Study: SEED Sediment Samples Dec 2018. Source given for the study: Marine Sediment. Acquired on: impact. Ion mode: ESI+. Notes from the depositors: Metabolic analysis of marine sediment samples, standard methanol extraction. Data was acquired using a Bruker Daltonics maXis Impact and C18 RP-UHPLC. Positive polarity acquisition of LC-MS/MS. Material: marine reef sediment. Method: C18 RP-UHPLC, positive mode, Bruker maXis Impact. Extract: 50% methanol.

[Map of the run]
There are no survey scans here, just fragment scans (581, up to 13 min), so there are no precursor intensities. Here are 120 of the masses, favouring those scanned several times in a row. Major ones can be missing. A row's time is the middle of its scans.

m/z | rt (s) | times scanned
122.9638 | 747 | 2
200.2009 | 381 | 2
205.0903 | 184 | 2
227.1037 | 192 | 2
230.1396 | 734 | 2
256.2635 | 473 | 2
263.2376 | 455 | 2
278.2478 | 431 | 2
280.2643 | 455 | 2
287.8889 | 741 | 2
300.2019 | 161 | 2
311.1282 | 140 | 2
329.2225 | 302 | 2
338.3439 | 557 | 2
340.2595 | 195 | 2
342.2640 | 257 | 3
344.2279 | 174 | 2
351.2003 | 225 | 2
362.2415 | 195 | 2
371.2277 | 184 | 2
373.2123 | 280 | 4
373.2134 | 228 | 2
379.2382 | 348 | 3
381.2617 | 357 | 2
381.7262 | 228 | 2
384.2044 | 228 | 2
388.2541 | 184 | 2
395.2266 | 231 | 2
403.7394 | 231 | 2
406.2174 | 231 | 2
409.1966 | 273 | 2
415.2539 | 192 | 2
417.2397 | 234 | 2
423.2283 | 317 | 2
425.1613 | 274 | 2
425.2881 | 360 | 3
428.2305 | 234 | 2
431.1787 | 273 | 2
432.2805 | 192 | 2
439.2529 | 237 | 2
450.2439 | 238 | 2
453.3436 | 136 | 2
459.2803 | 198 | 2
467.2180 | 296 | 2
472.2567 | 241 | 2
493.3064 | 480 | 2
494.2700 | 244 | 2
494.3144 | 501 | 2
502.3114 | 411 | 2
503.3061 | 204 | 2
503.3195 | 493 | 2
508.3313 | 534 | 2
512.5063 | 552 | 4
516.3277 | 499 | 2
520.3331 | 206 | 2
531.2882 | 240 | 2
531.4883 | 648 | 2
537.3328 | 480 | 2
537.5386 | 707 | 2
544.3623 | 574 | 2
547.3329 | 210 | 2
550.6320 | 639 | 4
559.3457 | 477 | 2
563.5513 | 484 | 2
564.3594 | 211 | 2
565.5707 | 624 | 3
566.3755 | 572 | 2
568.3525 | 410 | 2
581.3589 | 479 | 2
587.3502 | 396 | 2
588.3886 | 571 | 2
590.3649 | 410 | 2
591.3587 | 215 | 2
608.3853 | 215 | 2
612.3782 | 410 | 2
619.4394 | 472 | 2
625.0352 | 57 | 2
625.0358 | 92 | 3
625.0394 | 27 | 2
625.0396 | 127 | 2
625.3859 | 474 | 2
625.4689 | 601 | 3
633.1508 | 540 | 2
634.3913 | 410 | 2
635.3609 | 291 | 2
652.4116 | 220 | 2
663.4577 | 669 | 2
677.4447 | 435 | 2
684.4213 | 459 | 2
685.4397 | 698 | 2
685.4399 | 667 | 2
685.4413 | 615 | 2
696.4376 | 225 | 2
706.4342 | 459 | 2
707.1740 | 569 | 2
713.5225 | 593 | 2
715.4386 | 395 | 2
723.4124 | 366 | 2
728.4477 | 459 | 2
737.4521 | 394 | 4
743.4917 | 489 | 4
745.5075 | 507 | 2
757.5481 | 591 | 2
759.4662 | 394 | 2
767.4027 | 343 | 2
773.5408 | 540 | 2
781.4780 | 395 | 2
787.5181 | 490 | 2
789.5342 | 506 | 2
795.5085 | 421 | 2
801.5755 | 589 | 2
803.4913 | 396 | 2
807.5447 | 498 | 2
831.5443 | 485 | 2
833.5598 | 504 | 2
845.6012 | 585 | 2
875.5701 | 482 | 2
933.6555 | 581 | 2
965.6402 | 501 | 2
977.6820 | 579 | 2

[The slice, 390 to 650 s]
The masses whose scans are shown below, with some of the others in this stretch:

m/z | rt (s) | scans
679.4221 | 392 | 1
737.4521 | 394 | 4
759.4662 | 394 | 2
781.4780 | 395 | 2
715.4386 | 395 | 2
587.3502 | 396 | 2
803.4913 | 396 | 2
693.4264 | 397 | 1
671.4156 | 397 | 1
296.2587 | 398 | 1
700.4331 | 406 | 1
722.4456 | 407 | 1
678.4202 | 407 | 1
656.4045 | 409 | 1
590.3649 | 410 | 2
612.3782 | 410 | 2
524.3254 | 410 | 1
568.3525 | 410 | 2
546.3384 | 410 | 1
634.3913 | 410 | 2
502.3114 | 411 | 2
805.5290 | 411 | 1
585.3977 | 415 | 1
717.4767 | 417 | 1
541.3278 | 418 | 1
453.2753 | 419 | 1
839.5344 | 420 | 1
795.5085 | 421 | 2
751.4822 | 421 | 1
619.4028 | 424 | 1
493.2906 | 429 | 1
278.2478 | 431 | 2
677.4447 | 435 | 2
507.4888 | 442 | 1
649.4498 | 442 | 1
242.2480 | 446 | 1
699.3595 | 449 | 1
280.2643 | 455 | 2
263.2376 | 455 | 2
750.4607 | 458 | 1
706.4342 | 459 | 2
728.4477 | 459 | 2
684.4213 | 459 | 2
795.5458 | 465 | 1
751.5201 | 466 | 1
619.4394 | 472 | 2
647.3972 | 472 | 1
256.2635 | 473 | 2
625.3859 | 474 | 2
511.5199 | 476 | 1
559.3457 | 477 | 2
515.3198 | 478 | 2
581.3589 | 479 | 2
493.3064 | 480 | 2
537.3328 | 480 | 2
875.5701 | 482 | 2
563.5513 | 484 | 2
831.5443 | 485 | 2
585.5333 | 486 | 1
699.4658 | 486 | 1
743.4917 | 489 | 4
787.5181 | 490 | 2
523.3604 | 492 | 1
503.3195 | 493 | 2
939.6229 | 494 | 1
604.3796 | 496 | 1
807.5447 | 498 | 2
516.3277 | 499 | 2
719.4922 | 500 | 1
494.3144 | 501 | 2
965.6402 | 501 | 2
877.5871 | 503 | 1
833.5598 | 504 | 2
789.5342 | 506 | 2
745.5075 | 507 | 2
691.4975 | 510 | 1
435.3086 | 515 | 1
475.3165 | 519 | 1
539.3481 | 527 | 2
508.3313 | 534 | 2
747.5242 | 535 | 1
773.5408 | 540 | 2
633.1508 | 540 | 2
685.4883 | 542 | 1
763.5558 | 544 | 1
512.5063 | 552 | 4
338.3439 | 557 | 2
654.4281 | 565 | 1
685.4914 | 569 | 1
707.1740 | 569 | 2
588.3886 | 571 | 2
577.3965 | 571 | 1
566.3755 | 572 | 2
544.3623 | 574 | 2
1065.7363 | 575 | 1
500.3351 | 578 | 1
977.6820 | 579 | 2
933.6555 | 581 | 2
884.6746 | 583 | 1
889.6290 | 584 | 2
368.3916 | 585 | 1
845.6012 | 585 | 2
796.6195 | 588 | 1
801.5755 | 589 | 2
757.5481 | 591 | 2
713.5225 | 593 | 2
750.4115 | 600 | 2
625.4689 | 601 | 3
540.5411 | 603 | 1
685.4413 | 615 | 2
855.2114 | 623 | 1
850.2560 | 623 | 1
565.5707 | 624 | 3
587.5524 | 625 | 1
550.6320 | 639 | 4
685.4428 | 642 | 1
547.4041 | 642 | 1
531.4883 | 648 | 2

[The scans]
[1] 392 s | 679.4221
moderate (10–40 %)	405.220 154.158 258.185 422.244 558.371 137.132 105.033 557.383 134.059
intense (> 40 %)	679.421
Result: Likely formula C42H54N4O4 ([M+H]+, ion C42H55N4O4+). Confidence 0.77.
Peaks: 679.421: C42H55N4O4+ precursor | 557.383: C35H49N4O2+ | 422.244: C25H32N3O3+ | 405.220: C30H29O+ | 258.185: C17H24NO+ | 137.132: C10H17+ | 134.059: C8H8NO+ | 105.033: C7H5O+

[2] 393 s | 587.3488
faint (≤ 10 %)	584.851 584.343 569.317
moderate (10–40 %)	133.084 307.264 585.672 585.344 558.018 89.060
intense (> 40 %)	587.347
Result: Fragments with one fitting formula: 89.060 C4H9O2+. Often a marker: 89.060 (polyethylene glycol unit); isomers are possible.

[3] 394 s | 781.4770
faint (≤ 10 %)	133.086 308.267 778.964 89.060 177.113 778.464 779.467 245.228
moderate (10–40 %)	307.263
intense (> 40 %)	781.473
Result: Best ion formula, uncertain: C42H69O13+. This scan alone may not settle the call. Confidence 0.70.
Peaks: 781.473: C42H69O13+ precursor | 307.263: C20H35O2+ | 177.113: C8H17O4+ | 133.086: C6H13O3+ | 89.060: C4H9O2+

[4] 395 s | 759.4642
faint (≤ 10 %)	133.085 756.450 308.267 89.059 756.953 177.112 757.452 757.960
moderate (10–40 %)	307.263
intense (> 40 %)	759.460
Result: Fragments with one fitting formula: 133.085 C6H13O3+, 89.059 C4H9O2+. Often a marker: 133.085 (polyethylene glycol unit), 89.059 (polyethylene glycol unit); isomers are possible.

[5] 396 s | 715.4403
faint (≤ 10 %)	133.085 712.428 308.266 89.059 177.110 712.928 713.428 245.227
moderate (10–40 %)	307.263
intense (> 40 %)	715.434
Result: Fragments with one fitting formula: 133.085 C6H13O3+, 89.059 C4H9O2+. Often a marker: 133.085 (polyethylene glycol unit), 89.059 (polyethylene glycol unit); isomers are possible.

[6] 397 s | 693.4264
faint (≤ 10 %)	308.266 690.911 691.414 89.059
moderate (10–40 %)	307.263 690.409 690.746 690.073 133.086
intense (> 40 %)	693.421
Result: Fragments with one fitting formula: 133.086 C6H13O3+, 89.059 C4H9O2+. Often a marker: 133.086 (polyethylene glycol unit), 89.059 (polyethylene glycol unit); isomers are possible.

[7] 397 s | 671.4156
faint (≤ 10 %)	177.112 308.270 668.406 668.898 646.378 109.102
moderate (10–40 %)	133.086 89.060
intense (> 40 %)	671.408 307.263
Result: Fragments with one fitting formula: 133.086 C6H13O3+, 89.060 C4H9O2+. Often a marker: 133.086 (polyethylene glycol unit), 89.060 (polyethylene glycol unit); isomers are possible.

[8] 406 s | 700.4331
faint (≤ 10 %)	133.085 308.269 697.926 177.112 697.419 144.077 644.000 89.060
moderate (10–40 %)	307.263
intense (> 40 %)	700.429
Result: Fragments with one fitting formula: 133.085 C6H13O3+, 89.060 C4H9O2+. Often a marker: 133.085 (polyethylene glycol unit); isomers are possible.

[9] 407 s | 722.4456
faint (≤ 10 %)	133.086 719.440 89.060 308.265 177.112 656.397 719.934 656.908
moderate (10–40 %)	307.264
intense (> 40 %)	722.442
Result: Fragments with one fitting formula: 133.086 C6H13O3+, 89.060 C4H9O2+. Often a marker: 133.086 (polyethylene glycol unit), 89.060 (polyethylene glycol unit); isomers are possible.

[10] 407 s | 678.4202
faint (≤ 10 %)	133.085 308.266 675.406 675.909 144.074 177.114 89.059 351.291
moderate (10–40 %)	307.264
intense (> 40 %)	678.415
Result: Fragments with one fitting formula: 133.085 C6H13O3+, 89.059 C4H9O2+. Often a marker: 133.085 (polyethylene glycol unit); isomers are possible.

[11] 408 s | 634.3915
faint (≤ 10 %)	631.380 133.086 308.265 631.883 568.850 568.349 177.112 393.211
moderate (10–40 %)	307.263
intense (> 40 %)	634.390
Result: Fragments with one fitting formula: 133.086 C6H13O3+. Often a marker: 133.086 (polyethylene glycol unit); isomers are possible.

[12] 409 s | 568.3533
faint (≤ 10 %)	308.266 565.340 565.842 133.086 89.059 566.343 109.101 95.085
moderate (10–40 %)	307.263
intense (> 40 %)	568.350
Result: Fragments with one fitting formula: 133.086 C6H13O3+, 109.101 C8H13+, 95.085 C7H11+, 89.059 C4H9O2+. Often a marker: 133.086 (polyethylene glycol unit), 89.059 (polyethylene glycol unit); isomers are possible.

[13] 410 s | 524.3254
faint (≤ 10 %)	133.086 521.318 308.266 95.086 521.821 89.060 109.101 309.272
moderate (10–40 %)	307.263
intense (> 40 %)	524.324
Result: Fragments with one fitting formula: 133.086 C6H13O3+, 109.101 C8H13+, 95.086 C7H11+, 89.060 C4H9O2+. Often a marker: 133.086 (polyethylene glycol unit), 89.060 (polyethylene glycol unit); isomers are possible.

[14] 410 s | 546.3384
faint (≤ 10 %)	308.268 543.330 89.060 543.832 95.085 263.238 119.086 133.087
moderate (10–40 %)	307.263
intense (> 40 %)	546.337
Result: Fragments with one fitting formula: 95.085 C7H11+, 89.060 C4H9O2+. Often a marker: 89.060 (polyethylene glycol unit); isomers are possible.

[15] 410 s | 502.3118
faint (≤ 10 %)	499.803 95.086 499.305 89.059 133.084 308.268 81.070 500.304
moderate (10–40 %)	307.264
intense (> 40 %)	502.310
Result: Fragments with one fitting formula: 89.059 C4H9O2+, 81.070 C6H9+. Often a marker: 89.059 (polyethylene glycol unit); isomers are possible.

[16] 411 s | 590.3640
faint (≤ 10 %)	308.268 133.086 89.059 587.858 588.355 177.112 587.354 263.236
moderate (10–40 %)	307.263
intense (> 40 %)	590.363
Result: Fragments with one fitting formula: 133.086 C6H13O3+, 89.059 C4H9O2+. Often a marker: 133.086 (polyethylene glycol unit), 89.059 (polyethylene glycol unit); isomers are possible.

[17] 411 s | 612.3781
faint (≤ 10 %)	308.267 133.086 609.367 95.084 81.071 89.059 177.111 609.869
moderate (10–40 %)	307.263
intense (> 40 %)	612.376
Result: Fragments with one fitting formula: 133.086 C6H13O3+. Often a marker: 133.086 (polyethylene glycol unit); isomers are possible.

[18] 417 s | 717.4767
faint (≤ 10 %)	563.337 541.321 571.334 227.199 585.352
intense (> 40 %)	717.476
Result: Best ion formula, uncertain: C44H66N2O4P+. This scan alone may not settle the call. Confidence 0.82.
Peaks: 717.476: C44H66N2O4P+ precursor | 571.334: C37H48O3P+ | 563.337: C34H48N2O3P+

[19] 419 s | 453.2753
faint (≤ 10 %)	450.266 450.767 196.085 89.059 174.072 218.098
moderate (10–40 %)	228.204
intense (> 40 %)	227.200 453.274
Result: [M+H]+ of C27H36N2O4; best candidate, uncertain: Repaglinide, CCOc1cc(CC(=O)NC(CC(C)C)c2ccccc2N2CCCCC2)ccc1C(=O)O. This scan alone may not settle the call. Confidence 0.55.
Peaks: 227.200: C14H27O2+
Structure candidates for C27H36N2O4 [M+H]+, most likely first: 0.55 Repaglinide, CCOc1cc(CC(=O)NC(CC(C)C)c2ccccc2N2CCCCC2)ccc1C(=O)O | 0.45 something else

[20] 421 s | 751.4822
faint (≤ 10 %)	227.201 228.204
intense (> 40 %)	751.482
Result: [M+Na]+ of C36H72O14; a weak lead is CCCCCCCCCCCC(=O)OCCOCCOCCOCCOCCOCCOCCOCCOCCOCCOCCOCCO or something close to it. Confidence 0.58.
Peaks: 751.482: C36H72NaO14+ precursor | 227.201: C14H27O2+

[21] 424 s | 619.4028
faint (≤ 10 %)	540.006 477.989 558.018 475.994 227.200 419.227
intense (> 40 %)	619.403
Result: Best ion formula, uncertain: C30H60NaO11+. This scan alone may not settle the call.

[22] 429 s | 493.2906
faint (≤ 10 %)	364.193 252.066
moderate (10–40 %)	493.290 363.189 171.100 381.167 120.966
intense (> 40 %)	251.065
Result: Likely formula C22H47O8P ([M+Na]+, ion C22H47NaO8P+). Confidence 0.82.
Peaks: 493.290: C22H47NaO8P+ precursor | 251.065: C7H17NaO6P+

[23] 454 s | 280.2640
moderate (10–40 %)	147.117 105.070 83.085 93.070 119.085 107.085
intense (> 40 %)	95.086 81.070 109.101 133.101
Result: Tentatively the lipid FA 18:2 amide (C18H33NO, [M+H]+). Confidence 0.56.
Peaks: 147.117: C11H15+ | 133.101: C10H13+ | 119.085: C9H11+ | 109.101: C8H13+ | 107.085: C8H11+ | 105.070: C8H9+ | 95.086: C7H11+ | 93.070: C7H9+ | 83.085: C6H11+ | 81.070: C6H9+

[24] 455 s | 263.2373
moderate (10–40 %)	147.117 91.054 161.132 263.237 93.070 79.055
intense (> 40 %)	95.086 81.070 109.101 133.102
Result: Comes out with scan 23, and the two masses fit one molecule, C18H33NO, as [M+H]+ there and [M+H-NH3]+ here. So this ion is probably C18H31O+.
Peaks: 263.237: C18H31O+ precursor | 161.132: C12H17+ | 147.117: C11H15+ | 109.101: C8H13+ | 95.086: C7H11+ | 93.070: C7H9+ | 91.054: C7H7+ | 81.070: C6H9+ | 79.055: C6H7+

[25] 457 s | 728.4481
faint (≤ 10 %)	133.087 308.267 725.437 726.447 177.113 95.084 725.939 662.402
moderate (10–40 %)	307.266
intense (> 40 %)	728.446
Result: Not annotated.

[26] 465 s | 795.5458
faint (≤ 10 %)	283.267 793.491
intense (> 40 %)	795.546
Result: Best ion formula, uncertain: C39H80NaO14+. This ion alone may not settle the call.

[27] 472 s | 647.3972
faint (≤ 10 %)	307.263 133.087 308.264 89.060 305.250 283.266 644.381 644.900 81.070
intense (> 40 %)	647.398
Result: Fragments with one fitting formula: 89.060 C4H9O2+, 81.070 C6H9+. Often a marker: 89.060 (polyethylene glycol unit); isomers are possible.

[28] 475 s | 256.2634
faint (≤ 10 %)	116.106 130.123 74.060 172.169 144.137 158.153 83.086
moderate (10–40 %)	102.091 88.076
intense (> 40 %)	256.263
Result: Level 2: Palmitamide | C16H33NO | [M+H]+ | C(CCCC)CCCCCCCCCCC(N)=O Shorthand FA 16:0 amide. The spectrum does not place double bonds or branches.
Peaks: 256.263: C16H34NO+ precursor | 172.169: C10H22NO+ loss of C6H12 | 158.153: C9H20NO+ loss of C7H14 | 130.123: C7H16NO+ | 116.106: C6H14NO+ | 102.091: C5H12NO+ | 88.076: C4H10NO+ | 83.086: C6H11+ | 74.060: C3H8NO+

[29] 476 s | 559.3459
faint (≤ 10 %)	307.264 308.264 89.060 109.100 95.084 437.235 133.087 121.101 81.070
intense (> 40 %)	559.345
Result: Fragments with one fitting formula: 121.101 C9H13+, 81.070 C6H9+.

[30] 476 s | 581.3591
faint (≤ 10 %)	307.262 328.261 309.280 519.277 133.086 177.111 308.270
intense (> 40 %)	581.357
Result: Fragments with one fitting formula: 133.086 C6H13O3+. Often a marker: 133.086 (polyethylene glycol unit); isomers are possible. Ranked ion formulas (unconfirmed): C34H49N2O6+, score 0.16.

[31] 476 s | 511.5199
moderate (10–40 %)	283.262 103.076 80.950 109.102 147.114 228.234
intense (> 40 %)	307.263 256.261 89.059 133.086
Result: Elutes with scan 28, and together they fit one molecule, C16H33NO, as [M+H]+ there and [2M+H]+ here. That would make the ion C32H67N2O2+.

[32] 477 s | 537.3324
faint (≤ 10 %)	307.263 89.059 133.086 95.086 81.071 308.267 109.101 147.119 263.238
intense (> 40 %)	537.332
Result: Fragments with one fitting formula: 133.086 C6H13O3+, 109.101 C8H13+, 95.086 C7H11+. Often a marker: 133.086 (polyethylene glycol unit); isomers are possible.

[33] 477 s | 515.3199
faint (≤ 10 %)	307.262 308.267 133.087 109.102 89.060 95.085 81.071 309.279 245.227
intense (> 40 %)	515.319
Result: Fragments with one fitting formula: 89.060 C4H9O2+. Often a marker: 89.060 (polyethylene glycol unit); isomers are possible.

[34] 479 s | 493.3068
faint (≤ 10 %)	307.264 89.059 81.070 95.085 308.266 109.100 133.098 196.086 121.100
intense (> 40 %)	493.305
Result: Best ion formula, uncertain: C30H41N2O4+. This scan alone may not settle the call.

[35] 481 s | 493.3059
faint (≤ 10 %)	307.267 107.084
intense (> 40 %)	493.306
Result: Best ion formula, uncertain: C30H41N2O4+. This scan alone may not settle the call.

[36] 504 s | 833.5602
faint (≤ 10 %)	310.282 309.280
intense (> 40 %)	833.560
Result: Best ion formula, uncertain: C42H82NaO14+. This ion alone may not settle the call.

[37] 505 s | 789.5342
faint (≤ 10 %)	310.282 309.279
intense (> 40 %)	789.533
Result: Composition C40H78NaO13+; not identified further. This ion alone may not settle the call.

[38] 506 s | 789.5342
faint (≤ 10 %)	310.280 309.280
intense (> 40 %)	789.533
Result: Composition C40H78NaO13+; not identified further. This ion alone may not settle the call.

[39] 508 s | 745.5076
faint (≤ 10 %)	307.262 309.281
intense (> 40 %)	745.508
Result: Likely formula C38H74O12 ([M+Na]+, ion C38H74NaO12+). This ion alone may not settle the call. Confidence 0.89.
Peaks: 745.508: C38H74NaO12+ precursor | 307.262: C20H35O2+

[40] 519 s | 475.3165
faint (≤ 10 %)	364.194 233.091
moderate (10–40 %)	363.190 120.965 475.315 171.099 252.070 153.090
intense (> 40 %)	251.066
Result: Likely formula C23H49O6P ([M+Na]+, ion C23H49NaO6P+). Confidence 0.79.
Peaks: 475.315: C23H49NaO6P+ precursor | 363.190: C15H33NaO6P+ | 251.066: C7H17NaO6P+ | 233.091: C8H19NaO4P+ | 171.099: C7H16NaO3+ | 153.090: C9H13O2+

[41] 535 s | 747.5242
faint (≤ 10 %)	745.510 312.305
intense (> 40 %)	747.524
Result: Best ion formula, uncertain: C38H76NaO12+. This scan alone may not settle the call.

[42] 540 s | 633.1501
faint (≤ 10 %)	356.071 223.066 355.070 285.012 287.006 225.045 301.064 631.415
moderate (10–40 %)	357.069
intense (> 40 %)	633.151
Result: Best ion formula, uncertain: C33H31Cl2N4O3S+. This scan alone may not settle the call. Confidence 0.70.
Peaks: 633.151: C33H31Cl2N4O3S+ precursor | 355.070: C15H17Cl2N4O2+ | 287.006: C13H13Cl2OS+ | 223.066: C8H16ClN2OS+
Structure candidates for C33H30Cl2N4O3S [M+H]+, most likely first: 0.08 Cc1cc(C)c(C2C(C#N)=C(N)N(c3ccc(Cl)c([N+](=O)[O-])c3)C3=C2C(=O)CC(C)(C)C3)cc1CSc1ccc(Cl)cc1 | 0.04 Cc1cc(CSc2ccc(Cl)cc2)c(C)c(C2C(C#N)=C(N)N(c3cc([N+](=O)[O-])ccc3Cl)C3=C2C(=O)CC(C)(C)C3)c1 | 0.04 Cc1cc(C)c(C2C(C#N)=C(N)N(c3cc([N+](=O)[O-])ccc3Cl)C3=C2C(=O)CC(C)(C)C3)cc1CSc1ccc(Cl)cc1 | 0.03 Cc1cc(C)c(C2C(C#N)=C(N)N(c3ccc(Cl)cc3[N+](=O)[O-])C3=C2C(=O)CC(C)(C)C3)cc1CSc1ccc(Cl)cc1 | 0.03 Cc1cc(CSc2ccc(Cl)cc2)c(C)c(C2C(C#N)=C(N)N(c3ccc(Cl)c([N+](=O)[O-])c3)C3=C2C(=O)CC(C)(C)C3)c1 | 0.78 something else

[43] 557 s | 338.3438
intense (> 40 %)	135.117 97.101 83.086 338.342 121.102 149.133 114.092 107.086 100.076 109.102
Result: Likely formula C22H43NO ([M+H]+, ion C22H44NO+). Confidence 0.97.
Peaks: 338.342: C22H44NO+ precursor | 149.133: C11H17+ | 135.117: C10H15+ | 121.102: C9H13+ | 114.092: C6H12NO+ | 109.102: C8H13+ | 107.086: C8H11+ | 100.076: C5H10NO+ | 97.101: C7H13+ | 83.086: C6H11+

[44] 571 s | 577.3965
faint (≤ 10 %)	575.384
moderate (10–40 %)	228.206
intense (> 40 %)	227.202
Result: Best ion formula, uncertain: C30H57O10+. This scan alone may not settle the call.

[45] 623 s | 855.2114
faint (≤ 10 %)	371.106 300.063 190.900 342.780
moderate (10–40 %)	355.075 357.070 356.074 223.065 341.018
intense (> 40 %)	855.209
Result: Reads as siloxane background ion. This scan alone may not settle the call. Confidence 0.93.

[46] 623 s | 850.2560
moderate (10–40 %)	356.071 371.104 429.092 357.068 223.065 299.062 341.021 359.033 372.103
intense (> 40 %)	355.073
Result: Reads as siloxane background ion. Confidence 0.95.

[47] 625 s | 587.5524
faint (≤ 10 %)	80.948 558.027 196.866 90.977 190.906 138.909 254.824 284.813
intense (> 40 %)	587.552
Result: Reads as inorganic or metal-containing ion. Confidence 0.65.

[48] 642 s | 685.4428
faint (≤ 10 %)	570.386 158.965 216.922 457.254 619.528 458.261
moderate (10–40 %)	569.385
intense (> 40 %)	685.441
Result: Ranked ion formulas (unconfirmed): C39H61N2O8+, score 0.08.

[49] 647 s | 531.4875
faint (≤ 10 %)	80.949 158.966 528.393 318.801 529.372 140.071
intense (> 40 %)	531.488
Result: Composition C32H64N2NaO2+; not identified further. This ion alone may not settle the call.

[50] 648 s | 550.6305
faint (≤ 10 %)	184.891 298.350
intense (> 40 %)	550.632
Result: Reads as inorganic or metal-containing ion. This scan alone may not settle the call. Confidence 0.68.

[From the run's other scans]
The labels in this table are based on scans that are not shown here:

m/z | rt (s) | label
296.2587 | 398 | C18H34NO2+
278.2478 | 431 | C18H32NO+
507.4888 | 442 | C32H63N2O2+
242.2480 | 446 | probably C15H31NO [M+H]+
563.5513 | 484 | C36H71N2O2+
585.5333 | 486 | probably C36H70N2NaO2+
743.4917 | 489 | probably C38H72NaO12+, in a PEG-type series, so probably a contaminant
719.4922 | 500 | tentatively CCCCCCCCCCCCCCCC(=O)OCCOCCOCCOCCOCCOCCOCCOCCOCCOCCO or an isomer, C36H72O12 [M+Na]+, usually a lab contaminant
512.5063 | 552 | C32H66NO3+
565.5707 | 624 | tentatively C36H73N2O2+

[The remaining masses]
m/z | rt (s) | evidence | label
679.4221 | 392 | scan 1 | probably C42H54N4O4 [M+H]+
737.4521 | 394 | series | likely an ethoxylated polymer, in a series with steps of C2H4O
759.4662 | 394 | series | likely an ethoxylated polymer, in a series with steps of C2H4O
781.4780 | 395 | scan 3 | tentatively C42H69O13+, in a PEG-type series, so probably a contaminant
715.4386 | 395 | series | likely an ethoxylated polymer, in a series with steps of C2H4O
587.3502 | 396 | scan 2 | not assigned
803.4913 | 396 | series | likely an ethoxylated polymer, in a series with steps of C2H4O
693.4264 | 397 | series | likely an ethoxylated polymer, in a series with steps of C2H4O
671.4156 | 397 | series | likely an ethoxylated polymer, in a series with steps of C2H4O
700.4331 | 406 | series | likely an ethoxylated polymer, in a series with steps of C2H4O
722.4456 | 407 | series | likely an ethoxylated polymer, in a series with steps of C2H4O
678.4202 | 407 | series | likely an ethoxylated polymer, in a series with steps of C2H4O
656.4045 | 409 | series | likely an ethoxylated polymer, in a series with steps of C2H4O
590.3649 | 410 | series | likely an ethoxylated polymer, in a series with steps of C2H4O
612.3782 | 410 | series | likely an ethoxylated polymer, in a series with steps of C2H4O
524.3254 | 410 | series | likely an ethoxylated polymer, in a series with steps of C2H4O
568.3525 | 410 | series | likely an ethoxylated polymer, in a series with steps of C2H4O
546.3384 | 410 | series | likely an ethoxylated polymer, in a series with steps of C2H4O
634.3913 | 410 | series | likely an ethoxylated polymer, in a series with steps of C2H4O
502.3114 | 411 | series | likely an ethoxylated polymer, in a series with steps of C2H4O
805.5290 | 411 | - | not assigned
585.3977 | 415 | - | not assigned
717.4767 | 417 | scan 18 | tentatively C44H66N2O4P+
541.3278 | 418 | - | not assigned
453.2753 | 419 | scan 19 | tentatively Repaglinide, C27H36N2O4 [M+H]+
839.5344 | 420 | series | likely an ethoxylated polymer, in a series with steps of C2H4O
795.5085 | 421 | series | likely an ethoxylated polymer, in a series with steps of C2H4O
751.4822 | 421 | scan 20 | tentatively CCCCCCCCCCCC(=O)OCCOCCOCCOCCOCCOCCOCCOCCOCCOCCOCCOCCO or an isomer, C36H72O14 [M+Na]+, usually a lab contaminant
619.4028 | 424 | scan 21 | tentatively C30H60NaO11+
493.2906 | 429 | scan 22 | probably C22H47O8P [M+Na]+
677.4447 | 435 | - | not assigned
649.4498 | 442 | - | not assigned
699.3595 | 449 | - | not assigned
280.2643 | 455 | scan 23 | tentatively FA 18:2 amide, C18H33NO [M+H]+
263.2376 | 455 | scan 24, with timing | probably [M+H-NH3]+ of the molecule that gives 280.2643 (tentatively FA 18:2 amide)
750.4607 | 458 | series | likely an ethoxylated polymer, in a series with steps of C2H4O
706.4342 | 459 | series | likely an ethoxylated polymer, in a series with steps of C2H4O
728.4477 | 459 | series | likely an ethoxylated polymer, in a series with steps of C2H4O
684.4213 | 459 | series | likely an ethoxylated polymer, in a series with steps of C2H4O
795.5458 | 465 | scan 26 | tentatively C39H80NaO14+
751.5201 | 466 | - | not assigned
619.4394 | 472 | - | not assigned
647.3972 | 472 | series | likely an ethoxylated polymer, in a series with steps of C2H4O
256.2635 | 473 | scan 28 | putatively Palmitamide or an isomer, C16H33NO [M+H]+, usually a lab contaminant
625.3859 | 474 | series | likely an ethoxylated polymer, in a series with steps of C2H4O
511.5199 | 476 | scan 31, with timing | probably [2M+H]+ of the molecule that gives 256.2635 (putatively Palmitamide or an isomer), usually a lab contaminant
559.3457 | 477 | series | likely an ethoxylated polymer, in a series with steps of C2H4O
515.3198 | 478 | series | likely an ethoxylated polymer, in a series with steps of C2H4O
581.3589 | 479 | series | likely an ethoxylated polymer, in a series with steps of C2H4O
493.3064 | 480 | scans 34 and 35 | tentatively C30H41N2O4+
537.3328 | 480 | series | likely an ethoxylated polymer, in a series with steps of C2H4O
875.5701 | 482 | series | likely an ethoxylated polymer, in a series with steps of C2H4O
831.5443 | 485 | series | likely an ethoxylated polymer, in a series with steps of C2H4O
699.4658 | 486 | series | likely an ethoxylated polymer, in a series with steps of C2H4O
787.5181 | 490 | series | likely an ethoxylated polymer, in a series with steps of C2H4O
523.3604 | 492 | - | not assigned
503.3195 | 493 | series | likely an ethoxylated polymer, in a series with steps of C2H4O
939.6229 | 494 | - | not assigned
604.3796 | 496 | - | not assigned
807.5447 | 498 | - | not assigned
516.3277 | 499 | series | likely an ethoxylated polymer, in a series with steps of C2H4O
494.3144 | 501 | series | likely an ethoxylated polymer, in a series with steps of C2H4O
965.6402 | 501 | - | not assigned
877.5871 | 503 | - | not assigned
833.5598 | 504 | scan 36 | tentatively C42H82NaO14+
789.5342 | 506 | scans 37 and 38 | probably C40H78NaO13+
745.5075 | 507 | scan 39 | probably C38H74O12 [M+Na]+
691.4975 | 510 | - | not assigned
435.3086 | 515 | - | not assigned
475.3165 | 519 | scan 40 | probably C23H49O6P [M+Na]+
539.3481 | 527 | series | likely an ethoxylated polymer, in a series with steps of C2H4O
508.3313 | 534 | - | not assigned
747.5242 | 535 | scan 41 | tentatively C38H76NaO12+
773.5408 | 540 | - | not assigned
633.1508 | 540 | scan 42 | tentatively C33H31Cl2N4O3S+
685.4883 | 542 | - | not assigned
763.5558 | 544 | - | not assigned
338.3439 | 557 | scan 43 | probably C22H43NO [M+H]+
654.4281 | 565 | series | likely an ethoxylated polymer, in a series with steps of C2H4O
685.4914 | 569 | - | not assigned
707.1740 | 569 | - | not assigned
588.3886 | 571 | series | likely an ethoxylated polymer, in a series with steps of C2H4O
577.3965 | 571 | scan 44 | tentatively C30H57O10+
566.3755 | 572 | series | likely an ethoxylated polymer, in a series with steps of C2H4O
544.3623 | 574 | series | likely an ethoxylated polymer, in a series with steps of C2H4O
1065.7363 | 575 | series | likely an ethoxylated polymer, in a series with steps of C2H4O
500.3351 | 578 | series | likely an ethoxylated polymer, in a series with steps of C2H4O
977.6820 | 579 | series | likely an ethoxylated polymer, in a series with steps of C2H4O
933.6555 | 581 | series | likely an ethoxylated polymer, in a series with steps of C2H4O
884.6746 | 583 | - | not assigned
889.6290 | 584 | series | likely an ethoxylated polymer, in a series with steps of C2H4O
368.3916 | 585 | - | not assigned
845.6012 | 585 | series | likely an ethoxylated polymer, in a series with steps of C2H4O
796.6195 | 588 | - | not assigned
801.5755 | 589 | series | likely an ethoxylated polymer, in a series with steps of C2H4O
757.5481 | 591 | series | likely an ethoxylated polymer, in a series with steps of C2H4O
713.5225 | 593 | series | likely an ethoxylated polymer, in a series with steps of C2H4O
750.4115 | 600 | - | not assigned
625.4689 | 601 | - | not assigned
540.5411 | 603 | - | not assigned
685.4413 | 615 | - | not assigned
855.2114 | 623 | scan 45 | probably a siloxane background ion
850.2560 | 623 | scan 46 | probably a siloxane background ion
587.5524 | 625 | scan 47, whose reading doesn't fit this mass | not assigned
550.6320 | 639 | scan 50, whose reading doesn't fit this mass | not assigned
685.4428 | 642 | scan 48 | not assigned
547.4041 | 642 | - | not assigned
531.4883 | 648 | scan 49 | probably C32H64N2NaO2+

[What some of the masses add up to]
- At 455 s, 2 masses probably come from one molecule, tentatively FA 18:2 amide (C18H33NO): 280.2643 [M+H]+ and 263.2376 [M+H-NH3]+.
- At 473 s, 2 masses probably come from one molecule, putatively Palmitamide or an isomer (C16H33NO), usually a lab contaminant: 256.2635 [M+H]+ and 511.5199 [2M+H]+.